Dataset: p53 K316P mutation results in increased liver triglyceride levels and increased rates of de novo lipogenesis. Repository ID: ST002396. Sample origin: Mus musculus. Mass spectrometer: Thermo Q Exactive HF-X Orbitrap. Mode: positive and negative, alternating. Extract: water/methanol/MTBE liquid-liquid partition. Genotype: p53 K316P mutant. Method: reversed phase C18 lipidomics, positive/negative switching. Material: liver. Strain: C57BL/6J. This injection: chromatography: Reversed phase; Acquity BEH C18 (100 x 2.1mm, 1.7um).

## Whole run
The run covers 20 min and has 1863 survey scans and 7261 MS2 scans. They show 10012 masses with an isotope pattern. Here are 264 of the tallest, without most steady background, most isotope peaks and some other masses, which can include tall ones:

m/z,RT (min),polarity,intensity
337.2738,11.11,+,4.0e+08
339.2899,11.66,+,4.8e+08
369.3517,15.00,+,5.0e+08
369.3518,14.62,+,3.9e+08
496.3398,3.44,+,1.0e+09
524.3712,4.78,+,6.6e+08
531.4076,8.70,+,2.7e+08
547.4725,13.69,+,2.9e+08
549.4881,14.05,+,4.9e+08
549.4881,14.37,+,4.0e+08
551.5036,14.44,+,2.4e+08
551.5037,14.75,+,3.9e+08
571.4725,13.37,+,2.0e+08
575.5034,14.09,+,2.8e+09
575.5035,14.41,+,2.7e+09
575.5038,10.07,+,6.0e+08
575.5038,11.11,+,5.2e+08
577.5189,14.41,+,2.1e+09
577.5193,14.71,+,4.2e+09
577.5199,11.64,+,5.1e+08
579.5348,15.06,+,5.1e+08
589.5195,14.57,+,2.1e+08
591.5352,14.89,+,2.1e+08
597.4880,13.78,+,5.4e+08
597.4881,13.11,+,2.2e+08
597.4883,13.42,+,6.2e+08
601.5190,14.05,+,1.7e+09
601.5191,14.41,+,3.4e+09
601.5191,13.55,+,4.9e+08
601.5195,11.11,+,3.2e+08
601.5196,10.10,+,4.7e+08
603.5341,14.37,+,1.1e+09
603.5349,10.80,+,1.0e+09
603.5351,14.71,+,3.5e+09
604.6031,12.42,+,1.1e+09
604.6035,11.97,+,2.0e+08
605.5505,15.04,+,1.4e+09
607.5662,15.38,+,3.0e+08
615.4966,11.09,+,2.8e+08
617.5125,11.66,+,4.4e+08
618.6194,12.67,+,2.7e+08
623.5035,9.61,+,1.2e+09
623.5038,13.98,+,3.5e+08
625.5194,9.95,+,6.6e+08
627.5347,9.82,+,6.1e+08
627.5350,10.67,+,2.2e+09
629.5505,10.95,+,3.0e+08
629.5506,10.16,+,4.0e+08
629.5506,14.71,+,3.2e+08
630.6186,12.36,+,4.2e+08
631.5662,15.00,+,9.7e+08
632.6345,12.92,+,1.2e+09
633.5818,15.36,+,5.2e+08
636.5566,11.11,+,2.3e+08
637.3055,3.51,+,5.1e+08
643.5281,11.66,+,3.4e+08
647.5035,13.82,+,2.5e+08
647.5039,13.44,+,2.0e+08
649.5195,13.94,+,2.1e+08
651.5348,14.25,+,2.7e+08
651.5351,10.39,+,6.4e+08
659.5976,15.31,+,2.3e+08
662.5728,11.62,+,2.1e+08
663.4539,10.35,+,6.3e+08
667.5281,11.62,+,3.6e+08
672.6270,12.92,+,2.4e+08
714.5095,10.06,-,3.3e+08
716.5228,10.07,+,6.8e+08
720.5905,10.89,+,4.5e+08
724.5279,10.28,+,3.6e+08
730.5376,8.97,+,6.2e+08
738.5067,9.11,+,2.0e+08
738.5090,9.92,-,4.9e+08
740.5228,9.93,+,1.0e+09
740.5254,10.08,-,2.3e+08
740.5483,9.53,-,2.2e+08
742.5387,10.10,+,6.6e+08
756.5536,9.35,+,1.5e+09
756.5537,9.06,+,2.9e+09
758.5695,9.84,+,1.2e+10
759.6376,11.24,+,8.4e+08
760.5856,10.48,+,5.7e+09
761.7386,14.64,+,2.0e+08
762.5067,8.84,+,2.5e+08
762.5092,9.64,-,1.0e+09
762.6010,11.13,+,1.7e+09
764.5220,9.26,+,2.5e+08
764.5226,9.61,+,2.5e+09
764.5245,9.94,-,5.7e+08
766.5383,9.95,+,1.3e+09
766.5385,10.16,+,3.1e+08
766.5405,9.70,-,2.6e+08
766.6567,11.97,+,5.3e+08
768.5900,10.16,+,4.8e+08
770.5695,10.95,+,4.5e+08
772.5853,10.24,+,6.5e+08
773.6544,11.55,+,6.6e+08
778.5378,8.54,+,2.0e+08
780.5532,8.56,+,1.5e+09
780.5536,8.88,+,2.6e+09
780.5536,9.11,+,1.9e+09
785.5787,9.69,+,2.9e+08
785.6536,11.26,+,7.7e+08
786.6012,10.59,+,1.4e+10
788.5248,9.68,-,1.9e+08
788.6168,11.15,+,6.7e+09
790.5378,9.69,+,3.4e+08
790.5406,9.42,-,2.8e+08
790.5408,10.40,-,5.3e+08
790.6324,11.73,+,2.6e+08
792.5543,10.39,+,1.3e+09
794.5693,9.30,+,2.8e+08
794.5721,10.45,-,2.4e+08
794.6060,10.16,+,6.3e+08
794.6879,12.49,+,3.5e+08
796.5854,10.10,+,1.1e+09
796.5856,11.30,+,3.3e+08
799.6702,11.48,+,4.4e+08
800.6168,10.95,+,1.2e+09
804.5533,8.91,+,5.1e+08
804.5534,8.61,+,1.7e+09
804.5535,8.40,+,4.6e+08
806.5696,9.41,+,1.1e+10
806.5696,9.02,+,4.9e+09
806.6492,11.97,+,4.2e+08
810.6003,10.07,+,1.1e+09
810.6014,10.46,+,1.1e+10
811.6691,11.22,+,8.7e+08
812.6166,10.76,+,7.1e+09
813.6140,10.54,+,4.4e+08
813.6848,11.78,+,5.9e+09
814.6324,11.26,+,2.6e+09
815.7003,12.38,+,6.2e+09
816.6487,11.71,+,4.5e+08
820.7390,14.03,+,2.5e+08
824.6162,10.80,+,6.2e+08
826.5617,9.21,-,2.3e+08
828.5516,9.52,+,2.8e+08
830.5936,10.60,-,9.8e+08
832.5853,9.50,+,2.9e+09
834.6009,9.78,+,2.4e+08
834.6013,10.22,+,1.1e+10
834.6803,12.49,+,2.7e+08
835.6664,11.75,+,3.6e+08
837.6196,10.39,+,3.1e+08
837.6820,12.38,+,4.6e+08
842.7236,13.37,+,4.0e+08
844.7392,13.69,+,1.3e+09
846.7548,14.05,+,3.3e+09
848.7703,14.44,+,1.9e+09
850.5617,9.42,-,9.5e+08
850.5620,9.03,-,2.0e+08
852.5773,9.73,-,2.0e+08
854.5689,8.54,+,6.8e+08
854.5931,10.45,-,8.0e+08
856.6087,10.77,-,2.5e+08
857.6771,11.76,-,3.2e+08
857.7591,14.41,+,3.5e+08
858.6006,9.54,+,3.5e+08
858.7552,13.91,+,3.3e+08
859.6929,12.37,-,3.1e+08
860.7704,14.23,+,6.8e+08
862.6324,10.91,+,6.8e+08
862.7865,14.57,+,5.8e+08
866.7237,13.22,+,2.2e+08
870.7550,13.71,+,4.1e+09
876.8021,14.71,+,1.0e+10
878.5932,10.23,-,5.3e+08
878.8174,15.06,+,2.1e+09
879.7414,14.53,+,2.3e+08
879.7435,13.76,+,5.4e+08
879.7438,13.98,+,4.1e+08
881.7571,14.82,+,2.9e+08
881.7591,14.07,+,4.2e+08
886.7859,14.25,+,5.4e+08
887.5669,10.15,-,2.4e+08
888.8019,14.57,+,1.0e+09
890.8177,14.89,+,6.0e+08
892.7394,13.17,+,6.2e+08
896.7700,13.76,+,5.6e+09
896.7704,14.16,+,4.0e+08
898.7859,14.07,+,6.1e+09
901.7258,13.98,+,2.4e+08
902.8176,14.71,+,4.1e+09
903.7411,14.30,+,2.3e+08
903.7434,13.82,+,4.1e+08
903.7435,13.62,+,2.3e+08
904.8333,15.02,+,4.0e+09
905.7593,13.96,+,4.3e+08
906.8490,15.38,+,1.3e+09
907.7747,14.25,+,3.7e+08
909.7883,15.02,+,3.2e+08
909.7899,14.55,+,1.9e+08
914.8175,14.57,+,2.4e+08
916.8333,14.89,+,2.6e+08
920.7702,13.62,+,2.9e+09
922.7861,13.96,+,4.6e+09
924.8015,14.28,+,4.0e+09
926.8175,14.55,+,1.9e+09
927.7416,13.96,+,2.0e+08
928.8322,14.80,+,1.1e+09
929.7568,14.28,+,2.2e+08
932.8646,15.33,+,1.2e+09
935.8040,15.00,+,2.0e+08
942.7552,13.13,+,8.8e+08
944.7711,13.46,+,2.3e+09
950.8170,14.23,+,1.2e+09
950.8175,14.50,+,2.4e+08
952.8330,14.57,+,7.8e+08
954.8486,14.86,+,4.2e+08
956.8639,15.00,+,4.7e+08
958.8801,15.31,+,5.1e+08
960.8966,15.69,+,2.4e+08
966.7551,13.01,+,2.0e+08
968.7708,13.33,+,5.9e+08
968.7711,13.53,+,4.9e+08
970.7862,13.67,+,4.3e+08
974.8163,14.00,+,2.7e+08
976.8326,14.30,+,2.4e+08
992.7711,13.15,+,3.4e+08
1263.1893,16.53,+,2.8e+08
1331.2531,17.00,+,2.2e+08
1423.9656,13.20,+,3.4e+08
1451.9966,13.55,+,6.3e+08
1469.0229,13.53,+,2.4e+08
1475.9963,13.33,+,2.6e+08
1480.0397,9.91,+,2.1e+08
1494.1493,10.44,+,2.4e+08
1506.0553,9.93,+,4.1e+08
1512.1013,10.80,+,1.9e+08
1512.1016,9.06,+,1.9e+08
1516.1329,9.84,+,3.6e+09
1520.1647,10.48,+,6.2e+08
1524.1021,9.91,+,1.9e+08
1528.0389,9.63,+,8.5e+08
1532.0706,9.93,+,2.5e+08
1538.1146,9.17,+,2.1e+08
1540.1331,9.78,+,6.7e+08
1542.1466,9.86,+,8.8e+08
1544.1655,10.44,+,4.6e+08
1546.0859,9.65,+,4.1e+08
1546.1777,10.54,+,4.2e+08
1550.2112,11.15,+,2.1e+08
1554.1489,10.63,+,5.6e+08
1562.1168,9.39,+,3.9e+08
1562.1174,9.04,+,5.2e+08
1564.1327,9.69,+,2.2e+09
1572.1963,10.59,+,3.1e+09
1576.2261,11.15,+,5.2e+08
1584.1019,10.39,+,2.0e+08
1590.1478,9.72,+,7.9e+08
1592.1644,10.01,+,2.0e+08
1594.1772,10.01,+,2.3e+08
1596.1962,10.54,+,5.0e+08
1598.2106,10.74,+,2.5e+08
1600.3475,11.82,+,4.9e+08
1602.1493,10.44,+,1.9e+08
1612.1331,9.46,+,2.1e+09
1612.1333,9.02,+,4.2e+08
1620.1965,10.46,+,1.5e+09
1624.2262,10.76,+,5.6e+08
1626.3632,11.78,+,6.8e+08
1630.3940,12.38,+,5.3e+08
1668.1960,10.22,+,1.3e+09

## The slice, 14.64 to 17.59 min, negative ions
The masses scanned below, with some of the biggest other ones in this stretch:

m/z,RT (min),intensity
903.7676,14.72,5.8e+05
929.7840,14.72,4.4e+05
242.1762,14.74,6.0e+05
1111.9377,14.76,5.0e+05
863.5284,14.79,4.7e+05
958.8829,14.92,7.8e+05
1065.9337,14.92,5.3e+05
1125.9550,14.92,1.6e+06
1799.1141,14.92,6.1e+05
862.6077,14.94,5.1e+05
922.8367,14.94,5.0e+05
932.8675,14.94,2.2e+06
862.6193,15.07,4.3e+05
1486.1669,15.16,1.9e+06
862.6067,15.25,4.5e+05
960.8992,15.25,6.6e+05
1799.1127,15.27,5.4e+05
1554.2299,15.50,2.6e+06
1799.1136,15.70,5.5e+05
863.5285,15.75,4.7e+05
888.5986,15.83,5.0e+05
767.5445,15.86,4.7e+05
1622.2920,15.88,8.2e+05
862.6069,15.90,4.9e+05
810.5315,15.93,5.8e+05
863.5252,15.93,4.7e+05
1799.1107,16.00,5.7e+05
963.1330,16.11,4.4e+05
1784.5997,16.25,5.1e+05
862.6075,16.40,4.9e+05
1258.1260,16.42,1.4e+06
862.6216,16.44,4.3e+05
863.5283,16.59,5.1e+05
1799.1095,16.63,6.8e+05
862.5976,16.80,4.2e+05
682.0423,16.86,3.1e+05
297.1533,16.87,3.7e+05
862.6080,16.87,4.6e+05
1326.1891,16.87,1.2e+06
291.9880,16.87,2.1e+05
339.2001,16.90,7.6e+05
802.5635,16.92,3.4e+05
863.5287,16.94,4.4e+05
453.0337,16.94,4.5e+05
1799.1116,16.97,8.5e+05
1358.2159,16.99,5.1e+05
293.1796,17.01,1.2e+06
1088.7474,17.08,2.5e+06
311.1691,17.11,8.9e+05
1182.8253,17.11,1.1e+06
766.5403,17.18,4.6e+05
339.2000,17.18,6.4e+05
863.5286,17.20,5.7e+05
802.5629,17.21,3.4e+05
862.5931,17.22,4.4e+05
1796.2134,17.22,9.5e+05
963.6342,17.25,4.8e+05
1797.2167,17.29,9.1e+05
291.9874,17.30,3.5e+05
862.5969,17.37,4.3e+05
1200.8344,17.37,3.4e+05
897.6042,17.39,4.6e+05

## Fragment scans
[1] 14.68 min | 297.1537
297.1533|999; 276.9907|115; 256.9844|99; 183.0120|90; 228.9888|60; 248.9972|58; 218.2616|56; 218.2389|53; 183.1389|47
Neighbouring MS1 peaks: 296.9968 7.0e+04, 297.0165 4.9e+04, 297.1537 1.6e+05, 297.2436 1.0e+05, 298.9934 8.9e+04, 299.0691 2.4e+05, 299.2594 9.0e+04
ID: C16H25O3S-; most likely C16H26O3S as [M-H]-. No structure assigned. The spectrum may be mixed.

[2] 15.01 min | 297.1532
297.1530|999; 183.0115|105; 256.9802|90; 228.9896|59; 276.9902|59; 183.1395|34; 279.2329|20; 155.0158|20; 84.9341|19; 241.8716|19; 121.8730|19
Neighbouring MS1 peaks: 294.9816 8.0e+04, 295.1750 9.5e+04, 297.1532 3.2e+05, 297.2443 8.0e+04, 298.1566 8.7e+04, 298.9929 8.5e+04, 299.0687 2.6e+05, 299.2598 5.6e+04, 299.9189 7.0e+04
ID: C16H25O3S-; most likely C16H26O3S as [M-H]-. No structure assigned.

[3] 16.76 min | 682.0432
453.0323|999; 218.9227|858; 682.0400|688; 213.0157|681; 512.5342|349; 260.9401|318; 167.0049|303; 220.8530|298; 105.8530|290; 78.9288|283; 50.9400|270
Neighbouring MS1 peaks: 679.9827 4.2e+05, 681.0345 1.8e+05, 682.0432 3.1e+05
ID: Likely inorganic or metal-containing ion.

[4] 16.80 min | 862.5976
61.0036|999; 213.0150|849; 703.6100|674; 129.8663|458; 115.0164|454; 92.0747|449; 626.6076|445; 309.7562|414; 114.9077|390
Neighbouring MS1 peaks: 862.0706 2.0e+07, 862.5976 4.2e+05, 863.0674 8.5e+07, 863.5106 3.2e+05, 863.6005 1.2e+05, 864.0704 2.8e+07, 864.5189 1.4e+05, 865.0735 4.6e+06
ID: Ion formula probably C49H85NO9P-. The spectrum may be mixed.

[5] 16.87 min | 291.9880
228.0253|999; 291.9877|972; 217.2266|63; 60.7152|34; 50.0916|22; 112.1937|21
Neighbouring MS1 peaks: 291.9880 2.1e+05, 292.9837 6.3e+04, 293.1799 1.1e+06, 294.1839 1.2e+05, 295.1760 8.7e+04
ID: C8H4F6NO2S-; most likely C8H5F6NO2S as [M-H]-. No structure assigned. A better scan would help confirm this.
Structure candidates for C8H5F6NO2S [M-H]-, most likely first:
  3,5-bis(trifluoromethyl)benzenesulfonamide, NS(=O)(=O)c1cc(C(F)(F)F)cc(C(F)(F)F)c1: 0.08
  1-(sulfinoamino)-3,5-bis(trifluoromethyl)benzene, O=S(O)Nc1cc(C(F)(F)F)cc(C(F)(F)F)c1: 0.04
  not listed: 0.88

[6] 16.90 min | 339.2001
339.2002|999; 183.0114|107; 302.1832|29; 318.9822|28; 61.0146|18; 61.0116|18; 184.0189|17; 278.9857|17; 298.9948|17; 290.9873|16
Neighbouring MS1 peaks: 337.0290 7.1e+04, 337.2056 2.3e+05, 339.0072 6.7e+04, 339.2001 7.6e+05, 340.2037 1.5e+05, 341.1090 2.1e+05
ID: C19H31O3S-; most likely C19H32O3S as [M-H]-. No structure assigned.

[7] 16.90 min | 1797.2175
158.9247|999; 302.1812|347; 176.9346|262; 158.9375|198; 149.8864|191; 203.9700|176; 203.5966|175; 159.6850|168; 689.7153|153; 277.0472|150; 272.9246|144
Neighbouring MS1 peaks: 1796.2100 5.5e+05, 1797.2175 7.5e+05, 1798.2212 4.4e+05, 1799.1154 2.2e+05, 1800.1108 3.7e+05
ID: Ion formula probably C94H177N2O25P2-. What was isolated is the M+1 isotope of that ion.

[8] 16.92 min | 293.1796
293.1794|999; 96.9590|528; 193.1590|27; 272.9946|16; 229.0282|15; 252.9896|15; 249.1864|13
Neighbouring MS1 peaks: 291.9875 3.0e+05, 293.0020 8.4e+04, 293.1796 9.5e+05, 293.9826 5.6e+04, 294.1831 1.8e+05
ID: C14H29O4S-; most likely C14H30O4S as [M-H]-. No structure assigned.

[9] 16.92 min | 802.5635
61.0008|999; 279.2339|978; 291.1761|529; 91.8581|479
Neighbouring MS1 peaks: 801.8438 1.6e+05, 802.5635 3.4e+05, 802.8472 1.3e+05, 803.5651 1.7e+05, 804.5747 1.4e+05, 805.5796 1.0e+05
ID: Ion formula probably C43H81NO10P-. Class: Glycerophospholipids. A better scan would help confirm this.

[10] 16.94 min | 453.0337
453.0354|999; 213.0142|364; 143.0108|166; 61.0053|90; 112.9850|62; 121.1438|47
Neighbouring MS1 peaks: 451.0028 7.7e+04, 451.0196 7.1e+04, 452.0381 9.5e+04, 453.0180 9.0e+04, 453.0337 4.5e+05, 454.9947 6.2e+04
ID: Ranked ion formulas (unconfirmed): C20H13N4O5S2- 0.12. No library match.

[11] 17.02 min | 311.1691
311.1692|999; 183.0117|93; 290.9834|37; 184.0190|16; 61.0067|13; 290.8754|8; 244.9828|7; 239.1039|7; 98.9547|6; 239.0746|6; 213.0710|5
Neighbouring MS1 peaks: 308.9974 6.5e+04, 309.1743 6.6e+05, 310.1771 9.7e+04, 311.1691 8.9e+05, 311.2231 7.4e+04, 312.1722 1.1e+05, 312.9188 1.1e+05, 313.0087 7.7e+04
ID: The ion is C17H27O3S-.

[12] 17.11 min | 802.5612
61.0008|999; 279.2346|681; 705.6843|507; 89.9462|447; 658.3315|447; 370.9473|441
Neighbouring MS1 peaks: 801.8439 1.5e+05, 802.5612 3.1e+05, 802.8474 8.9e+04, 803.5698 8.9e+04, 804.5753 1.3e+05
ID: Ion formula probably C43H81NO10P-. Much of the strong signal is not assigned to this ion.

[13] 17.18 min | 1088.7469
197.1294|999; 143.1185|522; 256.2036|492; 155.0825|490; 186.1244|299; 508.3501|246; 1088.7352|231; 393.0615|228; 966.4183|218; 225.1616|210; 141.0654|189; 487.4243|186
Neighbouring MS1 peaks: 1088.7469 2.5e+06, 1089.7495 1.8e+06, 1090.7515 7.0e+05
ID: Ion formula probably C55H98N11O11-. A better scan would help confirm this.
Structure candidates for C55H99N11O11 [M-H]-, most likely first:
  CCC1NC(=O)CN(C)C(=O)C(C(C)C)N(C)C(=O)C(CC(C)C)N(C)C(=O)C(CC(C)C)N(C)C(=O)C(C)NC(=O)C(C)NC(=O)C(CC(C)C)N(C)C(=O)C(C(C)C)NC(=O)C(CC(C)C)N(C)C(=O)CN(C)C1=O: 0.18
  not listed: 0.82

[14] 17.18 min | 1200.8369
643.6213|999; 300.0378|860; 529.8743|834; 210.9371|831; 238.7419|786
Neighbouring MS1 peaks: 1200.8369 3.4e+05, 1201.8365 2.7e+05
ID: Ion formula probably C62H110N11O12-. Much of the strong signal is not assigned to this ion.

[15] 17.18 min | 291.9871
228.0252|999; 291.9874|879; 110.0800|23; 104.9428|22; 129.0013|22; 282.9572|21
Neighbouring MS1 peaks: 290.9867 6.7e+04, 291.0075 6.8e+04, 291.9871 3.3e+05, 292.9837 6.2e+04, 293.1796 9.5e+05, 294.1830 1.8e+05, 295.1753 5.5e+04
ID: Ion formula probably C8H4F6NO2S-.
Structure candidates for C8H5F6NO2S [M-H]-, most likely first:
  3,5-bis(trifluoromethyl)benzenesulfonamide, NS(=O)(=O)c1cc(C(F)(F)F)cc(C(F)(F)F)c1: 0.33
  not listed: 0.67

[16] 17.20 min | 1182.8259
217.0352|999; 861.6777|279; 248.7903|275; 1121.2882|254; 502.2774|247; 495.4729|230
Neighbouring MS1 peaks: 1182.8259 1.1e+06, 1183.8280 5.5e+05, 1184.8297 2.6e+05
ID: Ion formula probably C62H108N11O11-. Another ion of the same compound would help confirm this.

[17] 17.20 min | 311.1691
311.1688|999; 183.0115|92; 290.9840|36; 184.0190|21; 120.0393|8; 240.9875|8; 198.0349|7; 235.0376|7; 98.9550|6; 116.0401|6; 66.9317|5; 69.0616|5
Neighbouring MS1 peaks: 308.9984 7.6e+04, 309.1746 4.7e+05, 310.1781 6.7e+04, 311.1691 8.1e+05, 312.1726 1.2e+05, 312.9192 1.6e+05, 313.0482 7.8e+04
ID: C17H27O3S-; most likely C17H28O3S as [M-H]-. No structure assigned.

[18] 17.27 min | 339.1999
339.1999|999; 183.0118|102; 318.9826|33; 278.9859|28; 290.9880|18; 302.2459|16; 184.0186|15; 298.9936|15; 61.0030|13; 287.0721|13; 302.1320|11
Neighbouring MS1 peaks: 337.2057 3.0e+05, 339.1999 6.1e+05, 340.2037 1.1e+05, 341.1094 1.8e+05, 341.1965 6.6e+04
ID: C19H31O3S-; most likely C19H32O3S as [M-H]-. No structure assigned.

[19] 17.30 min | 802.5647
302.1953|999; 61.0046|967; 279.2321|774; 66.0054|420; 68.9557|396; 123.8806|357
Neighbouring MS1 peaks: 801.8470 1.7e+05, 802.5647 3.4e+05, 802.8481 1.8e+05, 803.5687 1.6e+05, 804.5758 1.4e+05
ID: Ion formula probably C43H81NO10P-. A better scan would help confirm this. Much of the strong signal is not assigned to this ion.

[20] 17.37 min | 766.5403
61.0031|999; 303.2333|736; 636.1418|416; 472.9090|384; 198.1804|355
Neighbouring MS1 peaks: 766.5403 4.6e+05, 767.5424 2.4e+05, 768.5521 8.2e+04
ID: Ion formula probably C43H77NO8P-. Much of the strong signal is not assigned to this ion.

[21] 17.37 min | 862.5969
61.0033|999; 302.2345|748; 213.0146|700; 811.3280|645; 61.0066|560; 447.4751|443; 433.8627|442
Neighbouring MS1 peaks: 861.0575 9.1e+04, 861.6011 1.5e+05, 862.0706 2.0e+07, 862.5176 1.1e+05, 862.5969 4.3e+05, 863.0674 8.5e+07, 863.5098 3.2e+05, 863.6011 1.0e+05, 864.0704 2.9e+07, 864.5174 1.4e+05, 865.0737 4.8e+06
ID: Ion formula probably C49H85NO9P-. The spectrum may be mixed.

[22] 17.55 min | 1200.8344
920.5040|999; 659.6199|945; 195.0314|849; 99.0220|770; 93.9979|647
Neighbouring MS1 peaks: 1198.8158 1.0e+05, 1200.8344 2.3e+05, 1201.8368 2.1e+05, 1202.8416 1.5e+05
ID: Ion formula probably C62H110N11O12-. Much of the strong signal is not assigned to this ion.

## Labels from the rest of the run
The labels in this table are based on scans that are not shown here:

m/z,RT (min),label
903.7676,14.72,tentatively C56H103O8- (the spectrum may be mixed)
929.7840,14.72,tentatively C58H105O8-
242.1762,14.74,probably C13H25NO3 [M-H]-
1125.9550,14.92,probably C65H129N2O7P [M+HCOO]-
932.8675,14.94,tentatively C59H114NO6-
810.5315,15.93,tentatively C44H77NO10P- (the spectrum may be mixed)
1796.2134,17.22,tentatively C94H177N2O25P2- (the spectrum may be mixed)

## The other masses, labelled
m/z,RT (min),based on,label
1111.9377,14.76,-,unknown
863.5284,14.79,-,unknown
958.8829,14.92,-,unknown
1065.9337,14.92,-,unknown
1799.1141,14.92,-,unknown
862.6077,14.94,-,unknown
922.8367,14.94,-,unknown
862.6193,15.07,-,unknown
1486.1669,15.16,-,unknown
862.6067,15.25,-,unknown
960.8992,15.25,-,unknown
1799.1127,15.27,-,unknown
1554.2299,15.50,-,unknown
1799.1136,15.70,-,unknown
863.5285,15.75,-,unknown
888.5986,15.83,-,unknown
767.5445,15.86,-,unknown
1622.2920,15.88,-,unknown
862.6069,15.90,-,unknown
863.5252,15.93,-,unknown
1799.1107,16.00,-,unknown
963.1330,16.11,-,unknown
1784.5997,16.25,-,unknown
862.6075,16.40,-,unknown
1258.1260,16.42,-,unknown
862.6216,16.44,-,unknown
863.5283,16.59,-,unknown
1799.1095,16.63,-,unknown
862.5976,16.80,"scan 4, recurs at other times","tentatively C49H85NO9P- (the spectrum may be mixed) (perhaps background, or a peak's tail)"
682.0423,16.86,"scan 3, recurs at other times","probably an inorganic or metal-containing ion (perhaps background, or a peak's tail)"
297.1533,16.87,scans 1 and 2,probably C16H26O3S [M-H]- (the spectrum may be mixed)
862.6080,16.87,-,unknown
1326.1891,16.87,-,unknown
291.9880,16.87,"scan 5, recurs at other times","probably C8H5F6NO2S [M-H]- (perhaps background, or a peak's tail)"
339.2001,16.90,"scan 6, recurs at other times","probably C19H32O3S [M-H]- (perhaps background, or a peak's tail)"
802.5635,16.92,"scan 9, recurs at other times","tentatively C43H81NO10P- (perhaps background, or a peak's tail)"
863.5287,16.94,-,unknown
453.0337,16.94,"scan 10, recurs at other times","unknown (perhaps background, or a peak's tail)"
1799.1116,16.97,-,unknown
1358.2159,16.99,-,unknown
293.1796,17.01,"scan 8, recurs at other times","probably C14H30O4S [M-H]- (perhaps background, or a peak's tail)"
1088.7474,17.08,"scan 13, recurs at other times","tentatively C55H98N11O11- (perhaps background, or a peak's tail)"
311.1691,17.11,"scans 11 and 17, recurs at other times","probably C17H28O3S [M-H]- (perhaps background, or a peak's tail)"
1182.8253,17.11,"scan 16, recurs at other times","tentatively C62H108N11O11- (perhaps background, or a peak's tail)"
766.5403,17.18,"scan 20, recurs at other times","tentatively C43H77NO8P- (the spectrum may be mixed) (perhaps background, or a peak's tail)"
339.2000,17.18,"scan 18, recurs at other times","probably C19H32O3S [M-H]- (perhaps background, or a peak's tail)"
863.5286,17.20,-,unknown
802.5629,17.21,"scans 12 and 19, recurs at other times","tentatively C43H81NO10P- (the spectrum may be mixed) (perhaps background, or a peak's tail)"
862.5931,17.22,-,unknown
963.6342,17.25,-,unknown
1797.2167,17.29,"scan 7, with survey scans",probably an isotope peak of 1796.2134
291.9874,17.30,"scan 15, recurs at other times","tentatively C8H4F6NO2S- (perhaps background, or a peak's tail)"
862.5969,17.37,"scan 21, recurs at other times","tentatively C49H85NO9P- (the spectrum may be mixed) (perhaps background, or a peak's tail)"
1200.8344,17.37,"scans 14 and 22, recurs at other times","tentatively C62H110N11O12- (the spectrum may be mixed) (perhaps background, or a peak's tail)"
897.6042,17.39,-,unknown